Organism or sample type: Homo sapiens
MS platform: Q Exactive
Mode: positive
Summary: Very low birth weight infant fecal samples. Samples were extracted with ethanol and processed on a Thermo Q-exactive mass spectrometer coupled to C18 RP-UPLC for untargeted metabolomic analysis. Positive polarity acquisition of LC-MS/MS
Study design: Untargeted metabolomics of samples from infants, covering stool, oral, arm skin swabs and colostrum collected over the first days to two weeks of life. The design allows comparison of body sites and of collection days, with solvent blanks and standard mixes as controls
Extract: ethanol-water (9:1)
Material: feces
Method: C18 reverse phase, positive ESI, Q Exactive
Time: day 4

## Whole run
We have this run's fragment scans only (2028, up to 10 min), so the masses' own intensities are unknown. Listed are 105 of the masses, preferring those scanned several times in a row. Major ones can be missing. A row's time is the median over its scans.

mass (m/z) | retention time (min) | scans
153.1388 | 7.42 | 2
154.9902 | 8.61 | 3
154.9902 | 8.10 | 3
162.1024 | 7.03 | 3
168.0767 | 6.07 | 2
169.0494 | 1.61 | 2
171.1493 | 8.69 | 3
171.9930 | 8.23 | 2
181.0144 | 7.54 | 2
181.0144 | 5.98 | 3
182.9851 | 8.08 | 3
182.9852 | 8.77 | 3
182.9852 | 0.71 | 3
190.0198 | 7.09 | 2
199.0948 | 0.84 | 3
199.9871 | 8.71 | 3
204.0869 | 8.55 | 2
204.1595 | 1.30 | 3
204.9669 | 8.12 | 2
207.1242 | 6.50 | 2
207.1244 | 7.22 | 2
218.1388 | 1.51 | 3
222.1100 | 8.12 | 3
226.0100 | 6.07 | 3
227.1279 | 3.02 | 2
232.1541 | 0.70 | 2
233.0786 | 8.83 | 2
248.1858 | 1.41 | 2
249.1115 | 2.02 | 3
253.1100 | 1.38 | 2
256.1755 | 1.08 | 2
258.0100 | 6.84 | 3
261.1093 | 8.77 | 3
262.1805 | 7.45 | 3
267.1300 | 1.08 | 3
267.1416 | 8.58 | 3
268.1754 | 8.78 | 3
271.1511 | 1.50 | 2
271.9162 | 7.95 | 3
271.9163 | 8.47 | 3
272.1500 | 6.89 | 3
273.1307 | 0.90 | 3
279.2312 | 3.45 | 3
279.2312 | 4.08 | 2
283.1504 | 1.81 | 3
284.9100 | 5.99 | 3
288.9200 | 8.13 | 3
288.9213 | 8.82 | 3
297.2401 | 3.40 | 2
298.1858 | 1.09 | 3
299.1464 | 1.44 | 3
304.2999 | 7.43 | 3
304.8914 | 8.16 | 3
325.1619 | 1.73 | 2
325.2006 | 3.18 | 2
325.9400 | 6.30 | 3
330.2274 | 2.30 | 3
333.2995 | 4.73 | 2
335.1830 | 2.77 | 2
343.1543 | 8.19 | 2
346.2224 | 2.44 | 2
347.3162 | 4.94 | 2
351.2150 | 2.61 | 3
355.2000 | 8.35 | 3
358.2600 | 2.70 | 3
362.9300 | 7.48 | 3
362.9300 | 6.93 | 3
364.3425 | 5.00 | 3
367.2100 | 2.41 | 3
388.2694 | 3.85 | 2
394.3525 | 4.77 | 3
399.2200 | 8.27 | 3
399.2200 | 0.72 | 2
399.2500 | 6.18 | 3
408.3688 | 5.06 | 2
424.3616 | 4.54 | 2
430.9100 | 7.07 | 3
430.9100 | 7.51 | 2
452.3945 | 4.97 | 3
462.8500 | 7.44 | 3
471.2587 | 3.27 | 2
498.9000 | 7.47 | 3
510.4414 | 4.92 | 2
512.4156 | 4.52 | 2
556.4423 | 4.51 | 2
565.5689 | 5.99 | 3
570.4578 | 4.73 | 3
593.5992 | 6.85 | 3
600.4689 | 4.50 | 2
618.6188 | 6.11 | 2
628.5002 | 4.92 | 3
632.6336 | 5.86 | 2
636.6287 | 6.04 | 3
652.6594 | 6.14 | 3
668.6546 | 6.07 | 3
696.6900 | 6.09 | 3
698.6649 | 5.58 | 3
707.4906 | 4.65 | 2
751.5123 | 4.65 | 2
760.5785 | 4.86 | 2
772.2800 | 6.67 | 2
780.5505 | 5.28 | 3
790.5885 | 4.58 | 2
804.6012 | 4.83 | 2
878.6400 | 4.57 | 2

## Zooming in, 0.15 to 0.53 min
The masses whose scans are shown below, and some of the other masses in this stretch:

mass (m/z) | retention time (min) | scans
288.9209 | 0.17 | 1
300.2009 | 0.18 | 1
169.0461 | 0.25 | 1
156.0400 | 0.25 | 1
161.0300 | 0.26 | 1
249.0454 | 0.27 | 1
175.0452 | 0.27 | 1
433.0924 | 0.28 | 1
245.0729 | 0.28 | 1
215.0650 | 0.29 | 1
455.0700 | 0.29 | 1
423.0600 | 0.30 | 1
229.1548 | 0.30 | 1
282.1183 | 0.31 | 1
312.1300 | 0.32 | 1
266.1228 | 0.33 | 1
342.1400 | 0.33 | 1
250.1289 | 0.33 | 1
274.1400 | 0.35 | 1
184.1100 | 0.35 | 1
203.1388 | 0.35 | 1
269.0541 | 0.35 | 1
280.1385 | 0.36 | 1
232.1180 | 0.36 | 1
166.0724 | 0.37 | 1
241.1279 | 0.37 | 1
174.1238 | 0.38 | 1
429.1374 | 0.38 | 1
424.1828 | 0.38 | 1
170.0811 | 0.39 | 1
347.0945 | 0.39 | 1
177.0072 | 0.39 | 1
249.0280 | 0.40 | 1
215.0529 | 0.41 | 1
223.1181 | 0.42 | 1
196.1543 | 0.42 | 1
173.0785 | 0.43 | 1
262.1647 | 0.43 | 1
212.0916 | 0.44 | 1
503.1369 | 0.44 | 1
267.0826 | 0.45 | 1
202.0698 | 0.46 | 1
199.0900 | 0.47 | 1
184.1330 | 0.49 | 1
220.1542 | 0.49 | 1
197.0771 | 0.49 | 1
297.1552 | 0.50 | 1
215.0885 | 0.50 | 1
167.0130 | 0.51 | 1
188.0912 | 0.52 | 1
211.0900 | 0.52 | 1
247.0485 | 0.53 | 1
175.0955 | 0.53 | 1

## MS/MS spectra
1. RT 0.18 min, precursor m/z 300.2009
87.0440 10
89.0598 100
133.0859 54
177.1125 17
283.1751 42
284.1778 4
Best structure, with high confidence: Hexaethylene glycol, OCCOCCOCCOCCOCCOCCO (C12H26O7, [M+NH4]+).
Structure candidates for C12H26O7 [M+NH4]+, most likely first: Hexaethylene glycol, OCCOCCOCCOCCOCCOCCO, p=0.94; not listed, p=0.06
Peak assignments: 87.0440 C4H7O2+; 89.0598 C4H9O2+; 133.0859 C6H13O3+; 283.1751 C12H27O7+ loss of NH3

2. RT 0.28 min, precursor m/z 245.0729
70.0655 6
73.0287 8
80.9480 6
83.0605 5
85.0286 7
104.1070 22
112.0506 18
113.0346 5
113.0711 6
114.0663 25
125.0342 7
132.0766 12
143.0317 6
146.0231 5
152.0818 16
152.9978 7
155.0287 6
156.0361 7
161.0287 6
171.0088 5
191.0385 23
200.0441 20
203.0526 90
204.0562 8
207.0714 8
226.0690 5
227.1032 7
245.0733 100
By mass alone: 113.0711 C5H9N2O+, 85.0286 C4H5O2+, 83.0605 C4H7N2+, 73.0287 C3H5O2+.

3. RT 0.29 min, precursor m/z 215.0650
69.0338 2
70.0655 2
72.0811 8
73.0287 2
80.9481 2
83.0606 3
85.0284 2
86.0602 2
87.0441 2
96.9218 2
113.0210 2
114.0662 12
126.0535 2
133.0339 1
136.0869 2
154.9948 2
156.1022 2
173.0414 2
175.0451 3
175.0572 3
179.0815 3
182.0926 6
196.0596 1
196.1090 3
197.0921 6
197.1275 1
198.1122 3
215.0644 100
By mass alone: 87.0441 C4H7O2+, 86.0602 C4H8NO+, 85.0284 C4H5O2+, 83.0606 C4H7N2+, 73.0287 C3H5O2+, 72.0811 C4H10N+, 70.0655 C4H8N+, 69.0338 C4H5O+.

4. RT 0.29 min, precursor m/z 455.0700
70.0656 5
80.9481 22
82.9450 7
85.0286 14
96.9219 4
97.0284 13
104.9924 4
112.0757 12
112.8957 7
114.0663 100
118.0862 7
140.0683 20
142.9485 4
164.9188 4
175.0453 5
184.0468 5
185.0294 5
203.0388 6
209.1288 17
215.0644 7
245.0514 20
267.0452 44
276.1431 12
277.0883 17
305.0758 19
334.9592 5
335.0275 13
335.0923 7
By mass alone: 118.0862 C5H12NO2+, 85.0286 C4H5O2+.

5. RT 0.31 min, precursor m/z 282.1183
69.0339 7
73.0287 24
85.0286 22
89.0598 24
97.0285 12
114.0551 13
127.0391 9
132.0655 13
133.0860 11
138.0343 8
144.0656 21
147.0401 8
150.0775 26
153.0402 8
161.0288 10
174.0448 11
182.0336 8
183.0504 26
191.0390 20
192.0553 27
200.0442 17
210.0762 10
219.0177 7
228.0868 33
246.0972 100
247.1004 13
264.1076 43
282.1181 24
Ion formula probably C10H20NO8+.
Peak assignments: 69.0339 C4H5O+; 73.0287 C3H5O2+; 85.0286 C4H5O2+; 89.0598 C4H9O2+; 97.0285 C5H5O2+; 114.0551 C5H8NO2+; 127.0391 C6H7O3+; 132.0655 C5H10NO3+; 133.0860 C6H13O3+; 144.0656 C6H10NO3+; 153.0402 C4H9O6+; 183.0504 C5H11O7+ loss of C5H9NO; 210.0762 C10H12NO4+; 228.0868 C10H14NO5+ loss of 3 H2O; 246.0972 C10H16NO6+ loss of 2 H2O; 264.1076 C10H18NO7+ loss of H2O; 282.1181 C10H20NO8+ precursor

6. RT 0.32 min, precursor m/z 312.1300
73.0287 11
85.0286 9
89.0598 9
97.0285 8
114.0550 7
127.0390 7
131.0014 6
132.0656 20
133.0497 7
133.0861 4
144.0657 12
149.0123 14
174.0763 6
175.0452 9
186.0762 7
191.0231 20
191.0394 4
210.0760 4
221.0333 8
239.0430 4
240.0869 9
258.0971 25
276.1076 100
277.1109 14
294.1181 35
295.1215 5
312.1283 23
C11H22NO9+; most likely C11H21NO9 as [M+H]+. No structure assigned.
Peak assignments: 73.0287 C3H5O2+; 85.0286 C4H5O2+; 89.0598 C4H9O2+; 97.0285 C5H5O2+; 114.0550 C5H8NO2+; 127.0390 C6H7O3+; 132.0656 C5H10NO3+; 133.0497 C5H9O4+; 133.0861 C6H13O3+; 144.0657 C6H10NO3+; 174.0763 C7H12NO4+; 186.0762 C8H12NO4+; 210.0760 C10H12NO4+; 240.0869 C11H14NO5+; 258.0971 C11H16NO6+ loss of 3 H2O; 276.1076 C11H18NO7+ loss of 2 H2O; 294.1181 C11H20NO8+ loss of H2O; 312.1283 C11H22NO9+ precursor

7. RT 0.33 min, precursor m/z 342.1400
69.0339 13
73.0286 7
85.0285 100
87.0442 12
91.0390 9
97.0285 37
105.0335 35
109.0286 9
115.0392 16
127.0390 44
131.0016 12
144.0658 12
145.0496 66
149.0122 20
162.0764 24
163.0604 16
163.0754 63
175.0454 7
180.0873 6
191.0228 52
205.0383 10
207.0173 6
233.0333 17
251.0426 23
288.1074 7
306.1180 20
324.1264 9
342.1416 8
Composition C12H24NO10+; not identified further.
Peak assignments: 69.0339 C4H5O+; 73.0286 C3H5O2+; 85.0285 C4H5O2+; 87.0442 C4H7O2+; 91.0390 C3H7O3+; 97.0285 C5H5O2+; 105.0335 C7H5O+; 109.0286 C6H5O2+; 115.0392 C5H7O3+; 127.0390 C6H7O3+; 144.0658 C6H10NO3+; 145.0496 C6H9O4+; 162.0764 C6H12NO4+; 163.0604 C6H11O5+; 163.0754 C10H11O2+; 180.0873 C6H14NO5+; 288.1074 C12H18NO7+ loss of 3 H2O; 306.1180 C12H20NO8+ loss of 2 H2O; 342.1416 C12H24NO10+ precursor

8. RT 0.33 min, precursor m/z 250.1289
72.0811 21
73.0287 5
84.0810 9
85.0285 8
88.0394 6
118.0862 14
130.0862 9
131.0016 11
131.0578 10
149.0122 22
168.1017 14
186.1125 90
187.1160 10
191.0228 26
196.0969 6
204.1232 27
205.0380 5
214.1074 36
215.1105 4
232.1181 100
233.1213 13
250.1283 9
C10H20NO6+; most likely C10H19NO6 as [M+H]+. No structure assigned. Likely class: Carboxylic acids and derivatives.
Structure candidates for C10H19NO6 [M+H]+, most likely first: CC(C)C(NCC1(O)OCC(O)C1O)C(=O)O (in silico), p=0.14; CC(C)C(NCC(=O)C(O)C(O)CO)C(=O)O, p=0.13; O=C(O)CCCCNCC1(O)OCC(O)C1O, p=0.04; not listed, p=0.69
Peak assignments: 72.0811 C4H10N+; 73.0287 C3H5O2+; 84.0810 C5H10N+; 85.0285 C4H5O2+; 88.0394 C3H6NO2+; 118.0862 C5H12NO2+; 130.0862 C6H12NO2+; 168.1017 C9H14NO2+; 186.1125 C9H16NO3+ loss of CH2O2 + H2O; 196.0969 C10H14NO3+ loss of 3 H2O; 204.1232 C9H18NO4+ loss of CH2O2; 214.1074 C10H16NO4+ loss of 2 H2O; 232.1181 C10H18NO5+ loss of H2O; 250.1283 C10H20NO6+ precursor

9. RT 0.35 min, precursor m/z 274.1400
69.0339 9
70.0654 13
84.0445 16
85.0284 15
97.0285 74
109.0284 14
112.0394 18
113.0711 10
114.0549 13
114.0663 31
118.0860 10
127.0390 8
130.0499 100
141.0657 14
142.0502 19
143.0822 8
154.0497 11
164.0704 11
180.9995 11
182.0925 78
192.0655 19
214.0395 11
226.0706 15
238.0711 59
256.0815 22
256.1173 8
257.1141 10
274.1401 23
Losses from the precursor: NH3 to 257.1141. By mass alone: 142.0502 C6H8NO3+, 141.0657 C6H9N2O2+, 130.0499 C5H8NO3+, 118.0860 C5H12NO2+, 114.0549 C5H8NO2+, 113.0711 C5H9N2O+, 112.0394 C5H6NO2+, 85.0284 C4H5O2+, 84.0445 C4H6NO+, 70.0654 C4H8N+, 69.0339 C4H5O+.

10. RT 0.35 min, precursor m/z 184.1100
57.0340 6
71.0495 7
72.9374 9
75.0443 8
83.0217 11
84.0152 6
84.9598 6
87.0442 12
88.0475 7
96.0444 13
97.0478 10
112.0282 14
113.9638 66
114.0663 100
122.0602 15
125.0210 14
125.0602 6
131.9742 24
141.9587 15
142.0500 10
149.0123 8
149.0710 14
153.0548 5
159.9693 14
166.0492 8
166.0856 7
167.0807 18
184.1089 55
By mass alone: 125.0602 C7H9O2+, 122.0602 C7H8NO+, 87.0442 C4H7O2+, 75.0443 C3H7O2+, 71.0495 C4H7O+, 57.0340 C3H5O+.

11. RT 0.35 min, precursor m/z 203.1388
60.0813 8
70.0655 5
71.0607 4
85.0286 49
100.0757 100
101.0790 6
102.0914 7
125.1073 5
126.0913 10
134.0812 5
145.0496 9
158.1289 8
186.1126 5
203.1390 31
Composition C9H19N2O3+; not identified further.
Peak assignments: 60.0813 C3H10N+; 70.0655 C4H8N+; 71.0607 C3H7N2+; 85.0286 C4H5O2+; 100.0757 C5H10NO+; 102.0914 C5H12NO+; 125.1073 C7H13N2+ loss of C2H6O3; 126.0913 C7H12NO+ loss of C2H7NO2; 134.0812 C5H12NO3+ loss of C4H7N; 186.1126 C9H16NO3+ loss of NH3; 203.1390 C9H19N2O3+ precursor

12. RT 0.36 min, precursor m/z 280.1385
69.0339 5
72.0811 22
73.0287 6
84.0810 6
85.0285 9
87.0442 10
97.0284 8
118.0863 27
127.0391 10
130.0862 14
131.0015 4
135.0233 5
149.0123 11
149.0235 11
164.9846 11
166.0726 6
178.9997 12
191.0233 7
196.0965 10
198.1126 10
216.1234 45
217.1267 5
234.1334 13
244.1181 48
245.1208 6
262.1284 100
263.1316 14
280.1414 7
C11H22NO7+; most likely C11H21NO7 as [M+H]+. No structure assigned. Likely class: Carboxylic acids and derivatives.
Structure candidates for C11H21NO7 [M+H]+, most likely first: N-(1-Deoxy-1-fructosyl)valine, CC(C)C(NCC1(O)OC(CO)C(O)C1O)C(=O)O, p=0.15; CC(C)C(NCC(=O)C(O)C(O)C(O)CO)C(=O)O, p=0.08; N-(1-deoxy-fructopyranos-1-yl)-valine betaine, CC(C)C(NCC1(O)OCC(O)C(O)C1O)C(=O)O, p=0.07; not listed, p=0.70
Peak assignments: 69.0339 C4H5O+; 72.0811 C4H10N+; 73.0287 C3H5O2+; 84.0810 C5H10N+; 85.0285 C4H5O2+; 87.0442 C4H7O2+; 97.0284 C5H5O2+; 118.0863 C5H12NO2+; 127.0391 C6H7O3+; 130.0862 C6H12NO2+; 149.0235 C8H5O3+; 196.0965 C10H14NO3+; 198.1126 C10H16NO3+; 216.1234 C10H18NO4+ loss of CH2O2 + H2O; 234.1334 C10H20NO5+ loss of CH2O2; 244.1181 C11H18NO5+ loss of 2 H2O; 262.1284 C11H20NO6+ loss of H2O; 280.1414 C11H22NO7+ precursor

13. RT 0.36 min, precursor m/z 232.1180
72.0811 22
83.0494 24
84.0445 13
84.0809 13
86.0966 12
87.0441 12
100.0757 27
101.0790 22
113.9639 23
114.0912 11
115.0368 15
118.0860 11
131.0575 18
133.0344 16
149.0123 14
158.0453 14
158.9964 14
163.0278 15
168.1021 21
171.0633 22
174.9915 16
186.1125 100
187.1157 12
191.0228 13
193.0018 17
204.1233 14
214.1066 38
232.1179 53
Comes out with scan 8, and together they fit one molecule, C10H19NO6, as [M+H]+ there and [M+H-H2O]+ here. That would make the ion C10H18NO5+.
Peak assignments: 72.0811 C4H10N+; 83.0494 C5H7O+; 84.0445 C4H6NO+; 84.0809 C5H10N+; 86.0966 C5H12N+; 87.0441 C4H7O2+; 100.0757 C5H10NO+; 114.0912 C6H12NO+; 118.0860 C5H12NO2+; 158.0453 C6H8NO4+ loss of C4H10O; 168.1021 C9H14NO2+ loss of CH2O2 + H2O; 186.1125 C9H16NO3+ loss of CH2O2; 204.1233 C9H18NO4+ loss of CO; 214.1066 C10H16NO4+ loss of H2O; 232.1179 C10H18NO5+ precursor

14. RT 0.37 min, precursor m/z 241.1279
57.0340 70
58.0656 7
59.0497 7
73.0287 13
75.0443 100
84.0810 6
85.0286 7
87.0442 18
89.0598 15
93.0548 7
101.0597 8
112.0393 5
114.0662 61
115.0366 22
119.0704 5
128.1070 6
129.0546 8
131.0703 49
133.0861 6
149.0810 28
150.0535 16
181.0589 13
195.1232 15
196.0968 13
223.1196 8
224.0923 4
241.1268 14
C9H21O7+; most likely C9H20O7 as [M+H]+. No structure assigned. Likely class: Glycerolipids.
Structure candidates for C9H20O7 [M+H]+, most likely first: OCC(O)COCC(O)COCC(O)CO, p=0.12; OCC(O)COCC(CO)OCC(O)CO, p=0.04; OCC(O)COCC(O)COC(CO)CO, p=0.03; not listed, p=0.81
Peak assignments: 57.0340 C3H5O+; 59.0497 C3H7O+; 73.0287 C3H5O2+; 75.0443 C3H7O2+; 85.0286 C4H5O2+; 87.0442 C4H7O2+; 89.0598 C4H9O2+; 93.0548 C3H9O3+; 101.0597 C5H9O2+; 119.0704 C5H11O3+; 129.0546 C6H9O3+; 131.0703 C6H11O3+; 133.0861 C6H13O3+; 149.0810 C6H13O4+ loss of C3H8O3; 195.1232 C8H19O5+ loss of CH2O2; 241.1268 C9H21O7+ precursor

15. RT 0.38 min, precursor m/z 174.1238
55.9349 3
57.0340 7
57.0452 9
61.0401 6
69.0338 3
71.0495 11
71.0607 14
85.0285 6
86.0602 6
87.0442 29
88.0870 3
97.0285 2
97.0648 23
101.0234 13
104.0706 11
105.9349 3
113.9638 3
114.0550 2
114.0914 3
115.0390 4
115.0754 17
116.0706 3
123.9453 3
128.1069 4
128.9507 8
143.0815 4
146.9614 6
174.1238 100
C7H16N3O2+; most likely C7H15N3O2 as [M+H]+. No structure assigned.
Structure candidates for C7H15N3O2 [M+H]+, most likely first: CN=C(NC)NCCCC(=O)O (in silico), p=0.22; not listed, p=0.78
Peak assignments: 57.0340 C3H5O+; 57.0452 C2H5N2+; 69.0338 C4H5O+; 71.0495 C4H7O+; 71.0607 C3H7N2+; 85.0285 C4H5O2+ loss of C3H11N3; 86.0602 C4H8NO+ loss of C3H8N2O; 87.0442 C4H7O2+ loss of C3H9N3; 88.0870 C3H10N3+ loss of C4H6O2; 97.0648 C6H9O+ loss of CH7N3O; 104.0706 C4H10NO2+ loss of C3H6N2; 114.0550 C5H8NO2+ loss of C2H8N2; 114.0914 C6H12NO+ loss of CH4N2O; 115.0754 C6H11O2+ loss of CH5N3; 116.0706 C5H10NO2+ loss of C2H6N2; 143.0815 C6H11N2O2+ loss of CH5N; 174.1238 C7H16N3O2+ precursor

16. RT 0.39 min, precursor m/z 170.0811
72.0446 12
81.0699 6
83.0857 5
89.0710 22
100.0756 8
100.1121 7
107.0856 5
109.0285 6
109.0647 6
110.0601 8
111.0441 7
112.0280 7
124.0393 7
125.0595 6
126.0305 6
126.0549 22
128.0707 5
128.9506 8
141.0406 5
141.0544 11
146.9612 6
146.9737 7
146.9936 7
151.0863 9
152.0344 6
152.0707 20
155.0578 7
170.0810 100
Composition C8H12NO3+; not identified further.
Peak assignments: 72.0446 C3H6NO+ loss of C5H6O2; 81.0699 C6H9+ loss of C2H3NO3; 83.0857 C6H11+ loss of C2HNO3; 100.0756 C5H10NO+ loss of C3H2O2; 109.0285 C6H5O2+ loss of C2H7NO; 109.0647 C7H9O+ loss of CH3NO2; 110.0601 C6H8NO+ loss of C2H4O2; 111.0441 C6H7O2+ loss of C2H5NO; 124.0393 C6H6NO2+ loss of C2H6O; 125.0595 C7H9O2+ loss of CH3NO; 126.0305 C6H6O3+•; 126.0549 C6H8NO2+ loss of C2H4O; 128.0707 C6H10NO2+ loss of C2H2O; 141.0544 C7H9O3+ loss of CH3N; 152.0707 C8H10NO2+ loss of H2O; 155.0578 C7H9NO3+•; 170.0810 C8H12NO3+ precursor

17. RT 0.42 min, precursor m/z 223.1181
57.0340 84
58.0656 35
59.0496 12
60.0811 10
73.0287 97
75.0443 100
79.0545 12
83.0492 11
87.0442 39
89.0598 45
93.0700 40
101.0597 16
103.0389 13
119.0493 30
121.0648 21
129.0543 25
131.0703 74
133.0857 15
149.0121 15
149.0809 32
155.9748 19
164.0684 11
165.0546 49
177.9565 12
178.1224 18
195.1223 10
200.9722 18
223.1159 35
Comes out with scan 14, and the two masses fit one molecule, C9H20O7, as [M+H]+ there and [M+H-H2O]+ here. The ion is then C9H19O6+.
Peak assignments: 57.0340 C3H5O+; 59.0496 C3H7O+; 73.0287 C3H5O2+; 75.0443 C3H7O2+; 79.0545 C6H7+; 83.0492 C5H7O+; 87.0442 C4H7O2+; 89.0598 C4H9O2+; 93.0700 C7H9+; 101.0597 C5H9O2+; 103.0389 C4H7O3+; 119.0493 C8H7O+; 121.0648 C8H9O+; 129.0543 C6H9O3+; 131.0703 C6H11O3+ loss of C3H8O3; 133.0857 C6H13O3+ loss of C3H6O3; 149.0809 C6H13O4+ loss of C3H6O2; 195.1223 C8H19O5+ loss of CO; 223.1159 C9H19O6+ precursor

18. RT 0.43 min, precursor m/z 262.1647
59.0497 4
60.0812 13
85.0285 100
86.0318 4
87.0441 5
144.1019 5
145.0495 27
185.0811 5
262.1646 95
Level 3: CAR 5:0;O | C12H23NO5 | [M+H]+.
Peak assignments: 59.0497 C3H7O+; 60.0812 C3H10N+; 85.0285 C4H5O2+; 87.0441 C4H7O2+; 144.1019 C7H14NO2+; 145.0495 C6H9O4+; 185.0811 C9H13O4+; 262.1646 C12H24NO5+ precursor

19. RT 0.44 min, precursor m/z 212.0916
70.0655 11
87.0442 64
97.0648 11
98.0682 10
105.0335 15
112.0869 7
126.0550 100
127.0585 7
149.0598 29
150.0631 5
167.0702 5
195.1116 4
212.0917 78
Composition C10H14NO4+; not identified further. Likely class: Pyridines and derivatives.
Structure candidates for C10H13NO4 [M+H]+, most likely first: 4-(3-hydroxy-2-methyl-4-oxo-1-pyridinyl)butanoic acid, Cc1c(O)c(=O)ccn1CCCC(=O)O, p=0.27; not listed, p=0.73
Peak assignments: 70.0655 C4H8N+; 87.0442 C4H7O2+; 97.0648 C6H9O+; 105.0335 C7H5O+; 126.0550 C6H8NO2+ loss of C4H6O2; 149.0598 C9H9O2+ loss of CH5NO2; 167.0702 C9H11O3+ loss of CH3NO; 212.0917 C10H14NO4+ precursor

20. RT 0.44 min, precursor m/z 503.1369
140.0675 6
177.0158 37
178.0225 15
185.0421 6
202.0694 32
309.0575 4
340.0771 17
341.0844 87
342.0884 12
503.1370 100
C19H28NaO14+; most likely C19H28O14 as [M+Na]+. No structure assigned. Likely class: Organooxygen compounds.
Peak assignments: 177.0158 C7H6NaO4+; 185.0421 C6H10NaO5+; 309.0575 C12H14NaO8+; 340.0771 C13H17NaO9+•; 341.0844 C13H18NaO9+; 503.1370 C19H28NaO14+ precursor

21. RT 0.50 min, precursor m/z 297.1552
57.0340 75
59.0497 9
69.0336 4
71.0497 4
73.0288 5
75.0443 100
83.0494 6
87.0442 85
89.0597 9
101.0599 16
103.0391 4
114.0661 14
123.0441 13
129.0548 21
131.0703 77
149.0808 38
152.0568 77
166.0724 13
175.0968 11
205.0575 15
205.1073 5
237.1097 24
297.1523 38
Composition C12H25O8+; not identified further.
Peak assignments: 57.0340 C3H5O+; 59.0497 C3H7O+; 69.0336 C4H5O+; 71.0497 C4H7O+; 73.0288 C3H5O2+; 75.0443 C3H7O2+; 83.0494 C5H7O+; 87.0442 C4H7O2+; 89.0597 C4H9O2+; 101.0599 C5H9O2+; 103.0391 C4H7O3+; 123.0441 C7H7O2+; 129.0548 C6H9O3+; 131.0703 C6H11O3+; 149.0808 C6H13O4+; 175.0968 C8H15O4+; 205.1073 C9H17O5+ loss of C3H8O3; 297.1523 C12H25O8+ precursor

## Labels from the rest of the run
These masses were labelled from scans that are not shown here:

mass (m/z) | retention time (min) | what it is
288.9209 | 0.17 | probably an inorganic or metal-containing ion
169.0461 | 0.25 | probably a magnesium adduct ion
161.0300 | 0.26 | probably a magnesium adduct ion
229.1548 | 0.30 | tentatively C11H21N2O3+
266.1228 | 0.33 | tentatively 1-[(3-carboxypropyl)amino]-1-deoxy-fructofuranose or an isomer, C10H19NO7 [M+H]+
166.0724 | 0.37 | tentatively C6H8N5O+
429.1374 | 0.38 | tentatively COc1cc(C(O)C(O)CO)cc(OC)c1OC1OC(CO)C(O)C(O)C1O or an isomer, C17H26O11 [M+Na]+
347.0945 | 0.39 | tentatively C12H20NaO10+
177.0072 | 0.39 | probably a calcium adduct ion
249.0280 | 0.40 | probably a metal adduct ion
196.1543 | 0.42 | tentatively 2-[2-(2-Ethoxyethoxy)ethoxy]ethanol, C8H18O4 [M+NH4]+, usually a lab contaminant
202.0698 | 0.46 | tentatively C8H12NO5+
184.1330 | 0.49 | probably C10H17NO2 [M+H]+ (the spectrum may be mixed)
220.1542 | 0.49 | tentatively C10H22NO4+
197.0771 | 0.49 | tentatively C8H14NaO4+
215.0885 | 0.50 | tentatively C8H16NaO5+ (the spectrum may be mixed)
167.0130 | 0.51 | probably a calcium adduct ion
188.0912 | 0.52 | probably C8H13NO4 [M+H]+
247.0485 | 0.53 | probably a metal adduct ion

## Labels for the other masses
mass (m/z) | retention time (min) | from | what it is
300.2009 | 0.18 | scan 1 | Hexaethylene glycol, C12H26O7 [M+NH4]+, usually a lab contaminant
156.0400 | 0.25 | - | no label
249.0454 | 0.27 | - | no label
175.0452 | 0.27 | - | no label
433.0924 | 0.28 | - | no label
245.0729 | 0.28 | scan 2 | no label
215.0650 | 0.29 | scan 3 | no label
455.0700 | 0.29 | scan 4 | no label
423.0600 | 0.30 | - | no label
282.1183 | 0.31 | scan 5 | tentatively C10H20NO8+
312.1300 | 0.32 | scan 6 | probably C11H21NO9 [M+H]+
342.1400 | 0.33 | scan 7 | C12H24NO10+
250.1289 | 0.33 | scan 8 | probably C10H19NO6 [M+H]+
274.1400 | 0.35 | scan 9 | no label
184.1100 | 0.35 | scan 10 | no label
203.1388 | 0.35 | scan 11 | C9H19N2O3+
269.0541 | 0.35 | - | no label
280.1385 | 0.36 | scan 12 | probably C11H21NO7 [M+H]+
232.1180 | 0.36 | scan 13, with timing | probably [M+H-H2O]+ of the molecule that gives 250.1289 (C10H19NO6)
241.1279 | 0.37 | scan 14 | probably C9H20O7 [M+H]+
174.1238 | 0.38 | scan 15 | probably C7H15N3O2 [M+H]+
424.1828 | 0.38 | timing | probably [M+NH4]+ of the molecule that gives 429.1374 (C17H26O11)
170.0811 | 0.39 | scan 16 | C8H12NO3+
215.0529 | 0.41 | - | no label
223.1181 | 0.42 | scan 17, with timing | probably [M+H-H2O]+ of the molecule that gives 241.1279 (C9H20O7)
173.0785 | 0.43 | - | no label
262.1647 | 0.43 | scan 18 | CAR 5:0;O, C12H23NO5 [M+H]+
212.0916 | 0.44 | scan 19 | C10H14NO4+
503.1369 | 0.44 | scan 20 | probably C19H28O14 [M+Na]+
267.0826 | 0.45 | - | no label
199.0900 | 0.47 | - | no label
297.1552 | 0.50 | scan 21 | C12H25O8+
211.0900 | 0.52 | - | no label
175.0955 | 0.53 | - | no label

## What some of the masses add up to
- At 0.33 min, 2 masses probably come from one molecule, C10H19NO6: 250.1289 [M+H]+ and 232.1180 [M+H-H2O]+.
- At 0.37 min, 2 masses probably come from one molecule, C9H20O7: 241.1279 [M+H]+ and 223.1181 [M+H-H2O]+.
- At 0.38 min, 2 masses probably come from one molecule, tentatively COc1cc(C(O)C(O)CO)cc(OC)c1OC1OC(CO)C(O)C(O)C1O or an isomer (C17H26O11): 429.1374 [M+Na]+ and 424.1828 [M+NH4]+.